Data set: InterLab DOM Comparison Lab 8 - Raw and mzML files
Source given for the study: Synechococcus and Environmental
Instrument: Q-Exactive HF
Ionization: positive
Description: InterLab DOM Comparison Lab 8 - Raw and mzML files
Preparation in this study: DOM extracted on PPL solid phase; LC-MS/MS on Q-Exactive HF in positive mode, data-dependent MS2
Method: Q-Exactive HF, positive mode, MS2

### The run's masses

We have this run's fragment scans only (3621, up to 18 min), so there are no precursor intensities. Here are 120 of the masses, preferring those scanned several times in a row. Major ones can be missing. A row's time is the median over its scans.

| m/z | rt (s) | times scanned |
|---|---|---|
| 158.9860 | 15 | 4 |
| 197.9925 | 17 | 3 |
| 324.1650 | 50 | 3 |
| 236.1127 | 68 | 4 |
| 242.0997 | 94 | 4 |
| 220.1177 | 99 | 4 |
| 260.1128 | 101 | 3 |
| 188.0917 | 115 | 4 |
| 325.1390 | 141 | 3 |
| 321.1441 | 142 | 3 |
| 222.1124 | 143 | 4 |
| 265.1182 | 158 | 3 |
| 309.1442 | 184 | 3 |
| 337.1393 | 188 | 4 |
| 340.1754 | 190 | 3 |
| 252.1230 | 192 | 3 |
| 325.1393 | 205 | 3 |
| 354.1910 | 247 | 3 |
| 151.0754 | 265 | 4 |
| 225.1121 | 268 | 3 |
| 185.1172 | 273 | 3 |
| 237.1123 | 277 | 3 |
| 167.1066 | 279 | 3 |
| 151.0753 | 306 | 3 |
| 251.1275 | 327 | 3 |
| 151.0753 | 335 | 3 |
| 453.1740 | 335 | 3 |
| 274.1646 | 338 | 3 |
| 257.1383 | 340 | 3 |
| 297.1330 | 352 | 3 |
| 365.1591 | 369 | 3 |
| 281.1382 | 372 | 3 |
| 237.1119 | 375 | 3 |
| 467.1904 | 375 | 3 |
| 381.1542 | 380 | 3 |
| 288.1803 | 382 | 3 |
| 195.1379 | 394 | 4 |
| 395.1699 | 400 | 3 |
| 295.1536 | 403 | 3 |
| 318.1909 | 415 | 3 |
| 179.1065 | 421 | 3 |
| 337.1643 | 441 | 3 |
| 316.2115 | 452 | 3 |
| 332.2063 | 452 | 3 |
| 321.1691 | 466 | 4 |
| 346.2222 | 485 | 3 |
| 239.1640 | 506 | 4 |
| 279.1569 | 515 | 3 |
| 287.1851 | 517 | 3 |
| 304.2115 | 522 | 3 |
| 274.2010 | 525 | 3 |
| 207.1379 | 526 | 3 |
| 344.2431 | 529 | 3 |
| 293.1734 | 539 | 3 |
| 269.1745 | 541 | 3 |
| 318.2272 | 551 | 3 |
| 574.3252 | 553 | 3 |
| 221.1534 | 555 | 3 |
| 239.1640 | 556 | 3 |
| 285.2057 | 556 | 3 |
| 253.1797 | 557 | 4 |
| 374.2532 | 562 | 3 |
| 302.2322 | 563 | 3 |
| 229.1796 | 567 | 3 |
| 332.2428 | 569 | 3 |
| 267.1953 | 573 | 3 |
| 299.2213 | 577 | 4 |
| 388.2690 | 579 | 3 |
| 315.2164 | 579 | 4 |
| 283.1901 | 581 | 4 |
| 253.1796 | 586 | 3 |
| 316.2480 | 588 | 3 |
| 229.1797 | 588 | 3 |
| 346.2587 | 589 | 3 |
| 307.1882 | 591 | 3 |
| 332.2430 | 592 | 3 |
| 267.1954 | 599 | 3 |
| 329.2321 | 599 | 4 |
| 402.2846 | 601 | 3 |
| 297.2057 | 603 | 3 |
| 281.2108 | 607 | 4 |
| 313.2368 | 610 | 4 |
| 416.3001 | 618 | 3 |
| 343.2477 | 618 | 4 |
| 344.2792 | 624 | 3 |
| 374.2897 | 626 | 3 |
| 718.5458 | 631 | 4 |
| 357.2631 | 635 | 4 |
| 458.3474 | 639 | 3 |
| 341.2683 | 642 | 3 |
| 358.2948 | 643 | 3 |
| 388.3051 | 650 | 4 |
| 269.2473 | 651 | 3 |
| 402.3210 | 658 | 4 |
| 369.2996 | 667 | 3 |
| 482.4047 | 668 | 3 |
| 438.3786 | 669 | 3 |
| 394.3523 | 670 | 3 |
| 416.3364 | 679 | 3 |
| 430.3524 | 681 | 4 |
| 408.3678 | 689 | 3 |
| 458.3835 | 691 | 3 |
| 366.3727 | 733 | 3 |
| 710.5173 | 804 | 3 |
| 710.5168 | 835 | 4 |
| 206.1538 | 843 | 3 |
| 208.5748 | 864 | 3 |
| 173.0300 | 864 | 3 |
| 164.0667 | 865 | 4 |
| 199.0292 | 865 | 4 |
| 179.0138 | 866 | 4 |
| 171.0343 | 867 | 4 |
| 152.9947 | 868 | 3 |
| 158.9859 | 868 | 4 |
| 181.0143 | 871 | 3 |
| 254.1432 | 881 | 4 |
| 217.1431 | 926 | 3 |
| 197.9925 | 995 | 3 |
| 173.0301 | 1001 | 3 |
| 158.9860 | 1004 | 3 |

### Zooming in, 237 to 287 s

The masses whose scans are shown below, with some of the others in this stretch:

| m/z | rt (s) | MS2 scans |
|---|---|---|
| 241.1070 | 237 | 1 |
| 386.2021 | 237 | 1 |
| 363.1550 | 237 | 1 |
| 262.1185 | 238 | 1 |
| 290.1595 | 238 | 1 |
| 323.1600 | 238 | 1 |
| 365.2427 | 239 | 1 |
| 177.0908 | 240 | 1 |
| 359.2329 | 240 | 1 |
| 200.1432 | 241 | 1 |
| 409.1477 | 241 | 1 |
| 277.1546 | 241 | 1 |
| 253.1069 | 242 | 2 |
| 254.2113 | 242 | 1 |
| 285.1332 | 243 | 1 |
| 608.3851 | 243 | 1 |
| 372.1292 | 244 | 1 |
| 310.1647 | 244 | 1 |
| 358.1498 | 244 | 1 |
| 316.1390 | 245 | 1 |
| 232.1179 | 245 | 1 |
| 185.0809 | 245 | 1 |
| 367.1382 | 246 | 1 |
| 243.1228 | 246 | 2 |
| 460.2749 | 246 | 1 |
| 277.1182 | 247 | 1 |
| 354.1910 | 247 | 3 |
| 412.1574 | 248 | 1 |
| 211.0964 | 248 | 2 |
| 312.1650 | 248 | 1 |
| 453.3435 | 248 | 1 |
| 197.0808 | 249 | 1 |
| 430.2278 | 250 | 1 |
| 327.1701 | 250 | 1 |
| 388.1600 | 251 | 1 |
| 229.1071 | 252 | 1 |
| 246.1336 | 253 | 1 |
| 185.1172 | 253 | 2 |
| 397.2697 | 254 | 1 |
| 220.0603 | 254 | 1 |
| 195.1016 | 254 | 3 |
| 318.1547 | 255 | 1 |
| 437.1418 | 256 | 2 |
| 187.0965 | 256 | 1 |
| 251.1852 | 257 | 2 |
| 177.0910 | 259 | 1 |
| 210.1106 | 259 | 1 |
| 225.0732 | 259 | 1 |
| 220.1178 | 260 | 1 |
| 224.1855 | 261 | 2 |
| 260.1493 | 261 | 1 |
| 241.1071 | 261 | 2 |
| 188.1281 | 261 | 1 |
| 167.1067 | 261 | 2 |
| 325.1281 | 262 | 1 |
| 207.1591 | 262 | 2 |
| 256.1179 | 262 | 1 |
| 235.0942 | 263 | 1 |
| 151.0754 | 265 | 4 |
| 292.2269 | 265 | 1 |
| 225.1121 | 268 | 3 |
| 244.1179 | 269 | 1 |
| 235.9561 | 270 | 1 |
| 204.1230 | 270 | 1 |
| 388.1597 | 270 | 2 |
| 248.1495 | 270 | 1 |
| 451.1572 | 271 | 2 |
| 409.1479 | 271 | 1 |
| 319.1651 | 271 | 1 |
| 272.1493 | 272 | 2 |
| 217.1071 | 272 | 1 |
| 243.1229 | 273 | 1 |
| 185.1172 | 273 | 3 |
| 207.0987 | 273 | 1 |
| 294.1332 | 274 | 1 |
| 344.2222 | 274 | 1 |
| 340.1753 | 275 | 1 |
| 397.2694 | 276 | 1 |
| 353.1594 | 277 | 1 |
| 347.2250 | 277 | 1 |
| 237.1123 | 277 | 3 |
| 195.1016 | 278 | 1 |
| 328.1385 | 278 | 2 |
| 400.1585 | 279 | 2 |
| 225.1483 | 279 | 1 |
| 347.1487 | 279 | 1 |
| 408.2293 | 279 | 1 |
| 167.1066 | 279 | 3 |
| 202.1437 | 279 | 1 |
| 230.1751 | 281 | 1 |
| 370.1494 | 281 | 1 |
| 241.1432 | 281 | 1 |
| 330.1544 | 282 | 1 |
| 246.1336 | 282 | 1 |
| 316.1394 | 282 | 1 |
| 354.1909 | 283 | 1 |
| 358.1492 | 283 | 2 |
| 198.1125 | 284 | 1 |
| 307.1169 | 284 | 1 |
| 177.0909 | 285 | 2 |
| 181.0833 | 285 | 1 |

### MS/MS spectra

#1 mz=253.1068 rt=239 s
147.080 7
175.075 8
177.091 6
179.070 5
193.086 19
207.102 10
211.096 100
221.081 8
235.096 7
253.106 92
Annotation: Ion formula C13H17O5+; adduct and structure open.
Peak assignments: m/z 147.080 C10H11O+ (C3H6O4 lost); m/z 175.075 C11H11O2+ (C2H6O3 lost); m/z 177.091 C11H13O2+ (C2H4O3 lost); m/z 179.070 C10H11O3+ (C3H6O2 lost); m/z 193.086 C11H13O3+ (C2H4O2 lost); m/z 207.102 C12H15O3+ (CH2O2 lost); m/z 211.096 C11H15O4+ (C2H2O lost); m/z 221.081 C12H13O4+ (CH4O lost); m/z 235.096 C13H15O4+ (H2O lost); m/z 253.106 C13H17O5+ (precursor)

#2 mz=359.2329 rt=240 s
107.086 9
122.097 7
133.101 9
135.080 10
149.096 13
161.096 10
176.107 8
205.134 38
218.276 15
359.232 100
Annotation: Ion formula C21H31N2O3+; adduct and structure open. A better scan would help confirm this.
Peak assignments: m/z 107.086 C8H11+; m/z 122.097 C8H12N+; m/z 133.101 C10H13+; m/z 135.080 C9H11O+; m/z 149.096 C10H13O+; m/z 161.096 C11H13O+ (C10H18N2O2 lost); m/z 176.107 C11H14NO+ (C10H17NO2 lost); m/z 205.134 C12H17N2O+ (C9H14O2 lost); m/z 359.232 C21H31N2O3+ (precursor)

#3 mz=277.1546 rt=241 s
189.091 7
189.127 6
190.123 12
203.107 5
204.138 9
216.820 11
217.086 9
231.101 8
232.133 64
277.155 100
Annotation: Ion formula C15H21N2O3+; adduct and structure open.
Peak assignments: m/z 189.091 C12H13O2+ (C3H8N2O lost); m/z 189.127 C13H17O+ (C2H4N2O2 lost); m/z 190.123 C12H16NO+ (C3H5NO2 lost); m/z 203.107 C13H15O2+ (C2H6N2O lost); m/z 204.138 C13H18NO+ (C2H3NO2 lost); m/z 217.086 C13H13O3+ (C2H8N2 lost); m/z 231.101 C14H15O3+ (CH6N2 lost); m/z 232.133 C14H18NO2+ (CH3NO lost); m/z 277.155 C15H21N2O3+ (precursor)

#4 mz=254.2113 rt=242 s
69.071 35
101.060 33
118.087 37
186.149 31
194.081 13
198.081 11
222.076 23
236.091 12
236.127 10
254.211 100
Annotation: Ion formula C15H28NO2+; adduct and structure open.
Peak assignments: m/z 69.071 C5H9+ (C10H19NO2 lost); m/z 101.060 C5H9O2+ (C10H19N lost); m/z 118.087 C5H12NO2+ (C10H16 lost); m/z 186.149 C10H20NO2+ (C5H8 lost); m/z 254.211 C15H28NO2+ (precursor)

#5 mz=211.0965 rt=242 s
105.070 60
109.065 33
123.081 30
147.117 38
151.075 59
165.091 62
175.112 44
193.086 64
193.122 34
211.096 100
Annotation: Level 4: C11H15O4+.
Peak assignments: m/z 105.070 C8H9+ (C3H6O4 lost); m/z 109.065 C7H9O+ (C4H6O3 lost); m/z 123.081 C8H11O+ (C3H4O3 lost); m/z 151.075 C9H11O2+ (C2H4O2 lost); m/z 165.091 C10H13O2+ (CH2O2 lost); m/z 193.086 C11H13O3+ (H2O lost); m/z 211.096 C11H15O4+ (precursor)

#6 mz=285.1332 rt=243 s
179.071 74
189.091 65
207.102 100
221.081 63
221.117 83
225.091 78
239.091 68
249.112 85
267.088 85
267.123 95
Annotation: Ion formula C14H21O6+; adduct and structure open.
Peak assignments: m/z 179.071 C10H11O3+ (C4H10O3 lost); m/z 189.091 C12H13O2+; m/z 207.102 C12H15O3+ (C2H6O3 lost); m/z 221.081 C12H13O4+; m/z 239.091 C12H15O5+ (C2H6O lost); m/z 249.112 C14H17O4+ (2 H2O lost); m/z 267.123 C14H19O5+ (H2O lost)

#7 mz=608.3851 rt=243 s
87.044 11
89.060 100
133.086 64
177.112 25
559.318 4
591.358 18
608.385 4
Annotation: Level 3: C26H54O14 | [M+NH4]+ | HO-PEG13-OH or isomer | OCCOCCOCCOCCOCCOCCOCCOCCOCCOCCOCCOCCOCCO.
Peak assignments: m/z 87.044 C4H7O2+; m/z 89.060 C4H9O2+; m/z 133.086 C6H13O3+; m/z 177.112 C8H17O4+; m/z 608.385 C26H58NO14+ (precursor)

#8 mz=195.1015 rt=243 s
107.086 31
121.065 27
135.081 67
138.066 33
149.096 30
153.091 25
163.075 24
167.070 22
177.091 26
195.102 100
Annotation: Ion formula C11H15O3+; adduct and structure open.
Peak assignments: m/z 107.086 C8H11+ (C3H4O3 lost); m/z 121.065 C8H9O+ (C3H6O2 lost); m/z 135.081 C9H11O+ (C2H4O2 lost); m/z 149.096 C10H13O+ (CH2O2 lost); m/z 153.091 C9H13O2+ (C2H2O lost); m/z 163.075 C10H11O2+ (CH4O lost); m/z 167.070 C9H11O3+ (C2H4 lost); m/z 177.091 C11H13O2+ (H2O lost); m/z 195.102 C11H15O3+ (precursor)

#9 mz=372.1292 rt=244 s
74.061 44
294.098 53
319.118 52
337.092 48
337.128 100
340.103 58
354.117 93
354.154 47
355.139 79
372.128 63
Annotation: Ion formula probably C16H22NO9+.

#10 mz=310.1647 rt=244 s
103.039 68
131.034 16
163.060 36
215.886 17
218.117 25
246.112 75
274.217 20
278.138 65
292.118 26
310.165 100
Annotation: Ion formula C16H24NO5+; adduct and structure open.
Peak assignments: m/z 103.039 C4H7O3+; m/z 131.034 C5H7O4+ (C11H17NO lost); m/z 163.060 C6H11O5+ (C10H13N lost); m/z 218.117 C13H16NO2+ (C3H8O3 lost); m/z 246.112 C14H16NO3+; m/z 278.138 C15H20NO4+ (CH4O lost); m/z 310.165 C16H24NO5+ (precursor)

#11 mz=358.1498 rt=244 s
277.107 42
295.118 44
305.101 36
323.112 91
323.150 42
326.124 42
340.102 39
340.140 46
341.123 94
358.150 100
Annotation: Ion formula probably C16H24NO8+.
Peak assignments: m/z 277.107 C15H17O5+; m/z 295.118 C15H19O6+ (CH5NO2 lost); m/z 326.124 C15H20NO7+ (CH4O lost); m/z 340.140 C16H22NO7+ (H2O lost); m/z 358.150 C16H24NO8+ (precursor)

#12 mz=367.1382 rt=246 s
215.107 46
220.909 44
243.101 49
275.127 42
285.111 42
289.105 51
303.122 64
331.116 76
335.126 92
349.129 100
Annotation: Precursor loses H2O to 349.129.

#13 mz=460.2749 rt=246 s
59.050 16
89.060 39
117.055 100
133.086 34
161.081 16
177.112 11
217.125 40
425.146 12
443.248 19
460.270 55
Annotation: Low-mass fragments fit 161.081 C7H13O4+, 133.086 C6H13O3+, 117.055 C5H9O3+, 89.060 C4H9O2+. Commonly read as 133.086 (polyethylene glycol unit), 89.060 (polyethylene glycol unit), though other structures fit.

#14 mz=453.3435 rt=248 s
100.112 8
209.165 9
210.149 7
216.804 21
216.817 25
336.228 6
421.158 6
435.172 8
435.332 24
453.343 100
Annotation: Ion formula probably C24H45N4O4+. This spectrum alone may not be enough to confirm it.

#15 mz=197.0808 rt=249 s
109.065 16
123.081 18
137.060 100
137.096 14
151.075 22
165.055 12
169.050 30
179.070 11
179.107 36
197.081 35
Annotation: Likely formula C10H12O4 ([M+H]+, ion C10H13O4+).
Peak assignments: m/z 109.065 C7H9O+ (C3H4O3 lost); m/z 123.081 C8H11O+ (C2H2O3 lost); m/z 137.060 C8H9O2+ (C2H4O2 lost); m/z 151.075 C9H11O2+ (CH2O2 lost); m/z 165.055 C9H9O3+ (CH4O lost); m/z 169.050 C8H9O4+ (C2H4 lost); m/z 179.070 C10H11O3+ (H2O lost); m/z 197.081 C10H13O4+ (precursor)

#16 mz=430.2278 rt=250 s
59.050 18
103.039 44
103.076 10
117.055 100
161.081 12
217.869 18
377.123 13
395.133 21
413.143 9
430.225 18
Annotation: Tentatively COC(=O)COCCOCCOCCOCCOCCOCCOCC(=O)O (C17H32O11, [M+NH4]+). Likely class: Carboxylic acids and derivatives.
Peak assignments: m/z 59.050 C3H7O+; m/z 103.039 C4H7O3+; m/z 103.076 C5H11O2+; m/z 117.055 C5H9O3+; m/z 161.081 C7H13O4+; m/z 430.225 C17H36NO11+ (precursor)
Chance of each structure for C17H32O11 [M+NH4]+: COC(=O)COCCOCCOCCOCCOCCOCCOCC(=O)O (0.52); other (0.48)

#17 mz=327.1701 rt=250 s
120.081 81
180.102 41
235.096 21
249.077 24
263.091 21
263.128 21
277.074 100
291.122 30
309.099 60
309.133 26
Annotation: Low-mass fragments fit 120.081 C8H10N+. Commonly read as 120.081 (phenylalanine immonium), though other structures fit.

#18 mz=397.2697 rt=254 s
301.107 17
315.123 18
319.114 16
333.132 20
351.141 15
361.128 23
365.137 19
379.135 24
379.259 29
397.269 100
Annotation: No confident match or formula.

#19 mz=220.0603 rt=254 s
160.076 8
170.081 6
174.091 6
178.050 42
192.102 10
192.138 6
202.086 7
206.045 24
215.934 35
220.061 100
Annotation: Likely formula C11H9NO4 ([M+H]+, ion C11H10NO4+).

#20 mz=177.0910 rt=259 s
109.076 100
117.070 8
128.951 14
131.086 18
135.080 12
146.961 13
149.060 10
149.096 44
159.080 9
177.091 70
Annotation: Ion formula C11H13O2+; adduct and structure open.

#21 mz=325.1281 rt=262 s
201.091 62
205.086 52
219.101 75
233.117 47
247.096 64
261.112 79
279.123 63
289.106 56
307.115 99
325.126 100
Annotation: Precursor loses CH2O2 to 279.123, CH2O2 + H2O to 261.112.

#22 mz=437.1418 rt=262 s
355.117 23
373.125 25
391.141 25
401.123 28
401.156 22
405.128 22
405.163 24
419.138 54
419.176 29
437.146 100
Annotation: Likely formula C21H24O10 ([M+H]+, ion C21H25O10+).

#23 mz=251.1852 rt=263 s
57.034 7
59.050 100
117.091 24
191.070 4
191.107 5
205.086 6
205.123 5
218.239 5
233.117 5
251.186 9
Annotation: Likely formula C12H26O5 ([M+H]+, ion C12H27O5+). A better scan would help confirm this.
Peak assignments: m/z 57.034 C3H5O+; m/z 59.050 C3H7O+ (C9H20O4 lost); m/z 117.091 C6H13O2+ (C6H14O3 lost); m/z 251.186 C12H27O5+ (precursor)
Chance of each structure for C12H26O5 [M+H]+: Tetrapropylene glycol, CC(O)COC(C)COC(C)COC(C)CO (0.47); CC(O)COC(C)COCC(C)OCC(C)O (0.05); 1-[2-[2-(2-hydroxypropoxy)propoxy]propoxy]propan-2-ol, CC(O)COCC(C)OCC(C)OCC(C)O (0.05); CC(O)COCC(C)OC(C)COCC(C)O (0.04); other (0.39)

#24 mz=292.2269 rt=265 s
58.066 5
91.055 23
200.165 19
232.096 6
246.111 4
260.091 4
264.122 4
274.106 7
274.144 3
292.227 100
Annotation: Likely formula C18H30NO2 ([M]+, ion C18H30NO2+).
Peak assignments: m/z 58.066 C3H8N+; m/z 91.055 C7H7+; m/z 200.165 C11H22NO2+ (C7H8 lost); m/z 292.227 C18H30NO2+ (precursor)
Chance of each structure: C[N+](C)(CCCCCCCCC(=O)O)Cc1ccccc1 as [M]+ (in silico) (0.16); 11-(benzylamino)undecanoic acid, O=C(O)CCCCCCCCCCNCc1ccccc1 as [M+H]+ (0.05); other (0.79)

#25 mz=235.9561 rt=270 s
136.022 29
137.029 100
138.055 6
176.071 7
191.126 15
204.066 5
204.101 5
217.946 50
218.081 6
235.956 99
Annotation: Precursor loses H2O to 217.946.

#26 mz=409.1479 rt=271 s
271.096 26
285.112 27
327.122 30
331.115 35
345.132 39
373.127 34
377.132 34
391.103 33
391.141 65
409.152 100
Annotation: Ion formula probably C20H25O9+. A better scan would help confirm this.

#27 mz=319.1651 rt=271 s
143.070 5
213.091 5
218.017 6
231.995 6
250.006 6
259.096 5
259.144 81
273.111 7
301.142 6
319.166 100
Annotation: Ion formula probably C17H23N2O4+.
Peak assignments: m/z 143.070 C7H11O3+ (C10H12N2O lost); m/z 213.091 C14H13O2+ (C3H10N2O2 lost); m/z 259.144 C15H19N2O2+ (C2H4O2 lost); m/z 319.166 C17H23N2O4+ (precursor)

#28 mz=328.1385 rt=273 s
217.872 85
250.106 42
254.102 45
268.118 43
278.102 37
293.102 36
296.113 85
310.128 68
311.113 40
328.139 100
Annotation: Ion formula probably C15H22NO7+.
Peak assignments: m/z 268.118 C13H18NO5+ (C2H4O2 lost); m/z 278.102 C14H16NO5+; m/z 293.102 C15H17O6+ (H2O + NH3 lost); m/z 296.113 C14H18NO6+ (CH4O lost); m/z 311.113 C15H19O7+ (NH3 lost); m/z 328.139 C15H22NO7+ (precursor)

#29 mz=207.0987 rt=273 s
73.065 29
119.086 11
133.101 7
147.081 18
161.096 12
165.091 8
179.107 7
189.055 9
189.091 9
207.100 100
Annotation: Likely formula C10H16O3 ([M+Na]+, ion C10H16NaO3+).
Peak assignments: m/z 73.065 C4H9O+ (C6H7NaO2 lost); m/z 119.086 C9H11+; m/z 133.101 C10H13+; m/z 147.081 C10H11O+; m/z 165.091 C10H13O2+; m/z 207.100 C10H16NaO3+ (precursor)

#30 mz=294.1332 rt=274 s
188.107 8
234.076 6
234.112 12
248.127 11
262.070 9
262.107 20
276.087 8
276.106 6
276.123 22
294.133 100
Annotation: Ion formula C15H20NO5+; adduct and structure open.

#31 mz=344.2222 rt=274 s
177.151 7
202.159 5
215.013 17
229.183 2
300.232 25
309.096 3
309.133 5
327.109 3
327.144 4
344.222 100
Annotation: Ion formula probably C21H30NO3+.
Peak assignments: m/z 177.151 C12H19N+•; m/z 202.159 C14H20N+ (C7H10O3 lost); m/z 300.232 C20H30NO+ (CO2 lost); m/z 344.222 C21H30NO3+ (precursor)

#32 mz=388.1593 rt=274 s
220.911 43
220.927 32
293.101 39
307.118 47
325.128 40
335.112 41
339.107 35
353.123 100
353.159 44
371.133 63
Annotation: Ion formula probably C17H26NO9+. A better scan would help confirm this.

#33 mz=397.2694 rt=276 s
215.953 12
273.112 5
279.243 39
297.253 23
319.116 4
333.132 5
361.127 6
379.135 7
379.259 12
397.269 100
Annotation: Ion formula probably C21H37N2O5+.
Peak assignments: m/z 279.243 C17H31N2O+ (C4H6O4 lost); m/z 297.253 C17H33N2O2+ (C4H4O3 lost); m/z 397.269 C21H37N2O5+ (precursor)

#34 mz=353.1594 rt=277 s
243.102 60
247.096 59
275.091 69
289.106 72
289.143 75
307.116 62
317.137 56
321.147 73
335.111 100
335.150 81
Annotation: Likely formula C18H24O7 ([M+H]+, ion C18H25O7+).
Peak assignments: m/z 243.102 C15H15O3+; m/z 247.096 C14H15O4+ (C4H10O3 lost); m/z 289.143 C17H21O4+ (CH2O2 + H2O lost); m/z 335.150 C18H23O6+ (H2O lost)

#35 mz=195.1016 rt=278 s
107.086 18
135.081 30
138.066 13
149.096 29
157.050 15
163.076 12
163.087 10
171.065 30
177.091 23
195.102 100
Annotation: Likely formula C11H14O3 ([M+H]+, ion C11H15O3+).
Peak assignments: m/z 107.086 C8H11+ (C3H4O3 lost); m/z 135.081 C9H11O+ (C2H4O2 lost); m/z 149.096 C10H13O+ (CH2O2 lost); m/z 163.076 C10H11O2+ (CH4O lost); m/z 177.091 C11H13O2+ (H2O lost); m/z 195.102 C11H15O3+ (precursor)

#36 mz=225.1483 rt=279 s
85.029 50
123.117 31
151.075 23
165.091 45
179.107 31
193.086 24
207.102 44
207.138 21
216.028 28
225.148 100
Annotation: Likely formula C13H20O3 ([M+H]+, ion C13H21O3+).
Peak assignments: m/z 85.029 C4H5O2+ (C9H16O lost); m/z 123.117 C9H15+ (C4H6O3 lost); m/z 151.075 C9H11O2+ (C4H10O lost); m/z 165.091 C10H13O2+ (C3H8O lost); m/z 179.107 C11H15O2+ (C2H6O lost); m/z 207.138 C13H19O2+ (H2O lost); m/z 225.148 C13H21O3+ (precursor)

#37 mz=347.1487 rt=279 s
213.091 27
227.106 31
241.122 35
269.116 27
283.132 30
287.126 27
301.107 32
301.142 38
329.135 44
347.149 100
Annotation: Likely formula C19H22O6 ([M+H]+, ion C19H23O6+).
Peak assignments: m/z 213.091 C14H13O2+ (C5H10O4 lost); m/z 227.106 C15H15O2+ (C4H8O4 lost); m/z 347.149 C19H23O6+ (precursor)

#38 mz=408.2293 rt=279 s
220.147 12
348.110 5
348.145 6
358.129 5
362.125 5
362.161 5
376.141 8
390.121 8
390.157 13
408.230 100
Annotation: Unassigned.

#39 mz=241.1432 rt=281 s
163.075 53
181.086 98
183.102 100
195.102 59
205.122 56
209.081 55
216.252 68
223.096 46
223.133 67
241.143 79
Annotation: Likely formula C13H20O4 ([M+H]+, ion C13H21O4+).
Peak assignments: m/z 163.075 C10H11O2+; m/z 181.086 C10H13O3+ (C3H8O lost); m/z 183.102 C10H15O3+ (C3H6O lost); m/z 195.102 C11H15O3+ (C2H6O lost); m/z 205.122 C13H17O2+ (2 H2O lost); m/z 223.133 C13H19O3+ (H2O lost); m/z 241.143 C13H21O4+ (precursor)

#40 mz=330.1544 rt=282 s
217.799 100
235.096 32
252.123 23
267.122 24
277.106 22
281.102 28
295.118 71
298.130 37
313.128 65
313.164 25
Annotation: Ion formula C15H24NO7+; adduct and structure open.
Peak assignments: m/z 235.096 C13H15O4+; m/z 252.123 C13H18NO4+ (C2H6O3 lost); m/z 267.122 C14H19O5+ (CH5NO2 lost); m/z 281.102 C14H17O6+; m/z 295.118 C15H19O6+ (H2O + NH3 lost); m/z 298.130 C14H20NO6+ (CH4O lost); m/z 313.128 C15H21O7+ (NH3 lost)
Chance of each structure for C15H20O7 [M+NH4]+: Neomajucin, CC1CCC2(O)C13CC(OC(=O)C3O)C1(O)C(=O)OCC12C (0.15); other (0.85)

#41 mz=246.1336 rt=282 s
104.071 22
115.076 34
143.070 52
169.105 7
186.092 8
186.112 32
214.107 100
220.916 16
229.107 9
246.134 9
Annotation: Likely formula C11H19NO5 ([M+H]+, ion C11H20NO5+). Likely class: Carboxylic acids and derivatives.
Peak assignments: m/z 104.071 C4H10NO2+ (C7H10O3 lost); m/z 115.076 C6H11O2+ (C5H9NO3 lost); m/z 143.070 C7H11O3+ (C4H9NO2 lost); m/z 186.112 C9H16NO3+ (C2H4O2 lost); m/z 214.107 C10H16NO4+ (CH4O lost); m/z 229.107 C11H17O5+ (NH3 lost); m/z 246.134 C11H20NO5+ (precursor)
Chance of each structure for C11H19NO5 [M+H]+: O=C(O)CCCCCC(=O)NCCCC(=O)O (in silico) (0.15); other (0.85)

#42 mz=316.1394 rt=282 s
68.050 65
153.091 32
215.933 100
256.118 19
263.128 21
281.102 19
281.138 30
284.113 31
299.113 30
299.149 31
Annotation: Precursor loses NH3 to 299.113, C2H4O2 to 256.118.

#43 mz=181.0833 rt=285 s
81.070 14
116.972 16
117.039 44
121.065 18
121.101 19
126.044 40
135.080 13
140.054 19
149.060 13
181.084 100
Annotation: Ion formula probably C8H14NaO3+. This spectrum alone may not be enough to confirm it.

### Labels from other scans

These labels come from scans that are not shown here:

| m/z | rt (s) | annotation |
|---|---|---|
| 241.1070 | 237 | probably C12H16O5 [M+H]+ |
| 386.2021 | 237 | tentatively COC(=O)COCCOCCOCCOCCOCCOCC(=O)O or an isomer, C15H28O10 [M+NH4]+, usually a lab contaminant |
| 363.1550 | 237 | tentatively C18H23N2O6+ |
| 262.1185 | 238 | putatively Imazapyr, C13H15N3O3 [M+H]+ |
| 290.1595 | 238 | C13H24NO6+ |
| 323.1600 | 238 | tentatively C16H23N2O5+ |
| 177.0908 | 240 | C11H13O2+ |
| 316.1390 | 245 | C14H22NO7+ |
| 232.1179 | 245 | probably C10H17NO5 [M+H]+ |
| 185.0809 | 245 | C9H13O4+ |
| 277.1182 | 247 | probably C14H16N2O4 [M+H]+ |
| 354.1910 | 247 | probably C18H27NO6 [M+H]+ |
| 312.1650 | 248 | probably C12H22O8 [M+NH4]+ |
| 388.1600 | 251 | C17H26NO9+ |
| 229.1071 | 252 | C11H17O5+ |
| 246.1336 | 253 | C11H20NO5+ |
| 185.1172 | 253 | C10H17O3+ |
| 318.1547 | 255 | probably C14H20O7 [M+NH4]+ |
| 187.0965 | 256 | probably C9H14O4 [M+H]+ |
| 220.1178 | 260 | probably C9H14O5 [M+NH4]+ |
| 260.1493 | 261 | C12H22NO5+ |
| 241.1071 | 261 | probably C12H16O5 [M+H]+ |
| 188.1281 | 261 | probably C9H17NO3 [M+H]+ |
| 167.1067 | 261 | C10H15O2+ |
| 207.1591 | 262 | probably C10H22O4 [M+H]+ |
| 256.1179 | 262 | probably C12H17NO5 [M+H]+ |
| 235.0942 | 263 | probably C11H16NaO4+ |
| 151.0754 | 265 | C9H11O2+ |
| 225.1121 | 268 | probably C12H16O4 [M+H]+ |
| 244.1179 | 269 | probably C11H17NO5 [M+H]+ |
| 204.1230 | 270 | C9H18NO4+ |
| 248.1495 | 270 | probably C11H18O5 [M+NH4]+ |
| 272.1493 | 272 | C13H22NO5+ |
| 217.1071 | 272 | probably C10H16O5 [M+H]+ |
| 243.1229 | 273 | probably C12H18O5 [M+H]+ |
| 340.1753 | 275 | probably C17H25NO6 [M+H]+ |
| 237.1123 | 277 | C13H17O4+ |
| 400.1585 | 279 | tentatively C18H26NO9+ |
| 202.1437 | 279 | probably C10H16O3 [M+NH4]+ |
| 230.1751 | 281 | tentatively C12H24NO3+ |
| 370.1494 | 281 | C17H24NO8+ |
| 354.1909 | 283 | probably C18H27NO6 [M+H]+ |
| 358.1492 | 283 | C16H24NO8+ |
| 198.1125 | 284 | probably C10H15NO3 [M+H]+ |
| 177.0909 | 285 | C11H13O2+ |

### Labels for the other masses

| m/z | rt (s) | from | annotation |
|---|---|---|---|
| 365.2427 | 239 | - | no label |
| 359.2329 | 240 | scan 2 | probably C21H31N2O3+ |
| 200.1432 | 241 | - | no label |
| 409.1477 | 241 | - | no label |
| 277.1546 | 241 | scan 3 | C15H21N2O3+ |
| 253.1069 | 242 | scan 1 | C13H17O5+ |
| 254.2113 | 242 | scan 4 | C15H28NO2+ |
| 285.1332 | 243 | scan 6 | C14H21O6+ |
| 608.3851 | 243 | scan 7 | tentatively HO-PEG13-OH or an isomer, C26H54O14 [M+NH4]+, usually a lab contaminant |
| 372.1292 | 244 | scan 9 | tentatively C16H22NO9+ |
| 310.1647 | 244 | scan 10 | C16H24NO5+ |
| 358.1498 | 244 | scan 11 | tentatively C16H24NO8+ |
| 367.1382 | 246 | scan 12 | no label |
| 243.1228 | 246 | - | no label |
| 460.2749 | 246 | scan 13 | no label |
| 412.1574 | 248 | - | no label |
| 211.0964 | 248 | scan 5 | C11H15O4+ |
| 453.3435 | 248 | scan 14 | tentatively C24H45N4O4+ |
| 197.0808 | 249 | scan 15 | probably C10H12O4 [M+H]+ |
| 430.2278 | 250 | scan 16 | tentatively COC(=O)COCCOCCOCCOCCOCCOCCOCC(=O)O, C17H32O11 [M+NH4]+, usually a lab contaminant |
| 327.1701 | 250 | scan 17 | no label |
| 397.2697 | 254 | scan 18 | no label |
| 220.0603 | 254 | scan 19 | probably C11H9NO4 [M+H]+ |
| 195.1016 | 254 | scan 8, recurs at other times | C11H15O3+ (perhaps background, or a peak's tail) |
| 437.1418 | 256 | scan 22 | probably C21H24O10 [M+H]+ |
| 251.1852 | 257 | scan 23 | probably C12H26O5 [M+H]+ |
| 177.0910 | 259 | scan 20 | probably C11H13O2+ |
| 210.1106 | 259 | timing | probably [M+Na]+ of the molecule that gives 188.1281 (C9H17NO3) |
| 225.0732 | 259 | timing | probably [M+Na]+ of the molecule that gives 220.1178 (C9H14O5) |
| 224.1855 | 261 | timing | probably [M+NH4]+ of the molecule that gives 207.1591 (C10H22O4) |
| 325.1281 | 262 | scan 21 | no label |
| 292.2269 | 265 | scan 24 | probably C18H30NO2 [M]+ |
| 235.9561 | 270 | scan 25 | no label |
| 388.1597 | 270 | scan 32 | tentatively C17H26NO9+ |
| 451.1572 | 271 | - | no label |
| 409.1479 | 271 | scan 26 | tentatively C20H25O9+ |
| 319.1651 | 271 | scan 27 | tentatively C17H23N2O4+ |
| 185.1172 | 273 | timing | probably [M+H]+ of the molecule that gives 207.0987 (C10H16O3) |
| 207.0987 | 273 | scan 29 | probably C10H16O3 [M+Na]+ |
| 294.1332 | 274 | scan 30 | probably C15H20NO5+ |
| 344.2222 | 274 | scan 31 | tentatively C21H30NO3+ |
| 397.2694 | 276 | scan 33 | tentatively C21H37N2O5+ |
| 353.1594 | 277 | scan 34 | probably C18H24O7 [M+H]+ |
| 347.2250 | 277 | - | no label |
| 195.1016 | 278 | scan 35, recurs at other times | probably C11H14O3 [M+H]+ (perhaps background, or a peak's tail) |
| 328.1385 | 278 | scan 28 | tentatively C15H22NO7+ |
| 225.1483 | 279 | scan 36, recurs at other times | probably C13H20O3 [M+H]+ (perhaps background, or a peak's tail) |
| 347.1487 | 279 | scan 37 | probably C19H22O6 [M+H]+ |
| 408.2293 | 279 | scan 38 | no label |
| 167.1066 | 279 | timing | probably [M+H-H2O]+ of the molecule that gives 202.1437 (C10H16O3) |
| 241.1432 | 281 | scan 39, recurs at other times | probably C13H20O4 [M+H]+ (perhaps background, or a peak's tail) |
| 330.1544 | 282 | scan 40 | C15H24NO7+ |
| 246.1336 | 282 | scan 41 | probably C11H19NO5 [M+H]+ |
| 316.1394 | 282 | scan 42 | no label |
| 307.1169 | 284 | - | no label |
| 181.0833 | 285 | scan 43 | tentatively C8H14NaO3+ |

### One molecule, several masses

- At 260 s, 2 masses probably come from one molecule, C9H14O5: 220.1178 [M+NH4]+ and 225.0732 [M+Na]+.
- At 261 s, 2 masses probably come from one molecule, C9H17NO3: 188.1281 [M+H]+ and 210.1106 [M+Na]+.
- At 262 s, 2 masses probably come from one molecule, C10H22O4: 207.1591 [M+H]+ and 224.1855 [M+NH4]+.
- At 273 s, 2 masses probably come from one molecule, C10H16O3: 207.0987 [M+Na]+ and 185.1172 [M+H]+.
- At 279 s, 2 masses probably come from one molecule, C10H16O3: 202.1437 [M+NH4]+ and 167.1066 [M+H-H2O]+.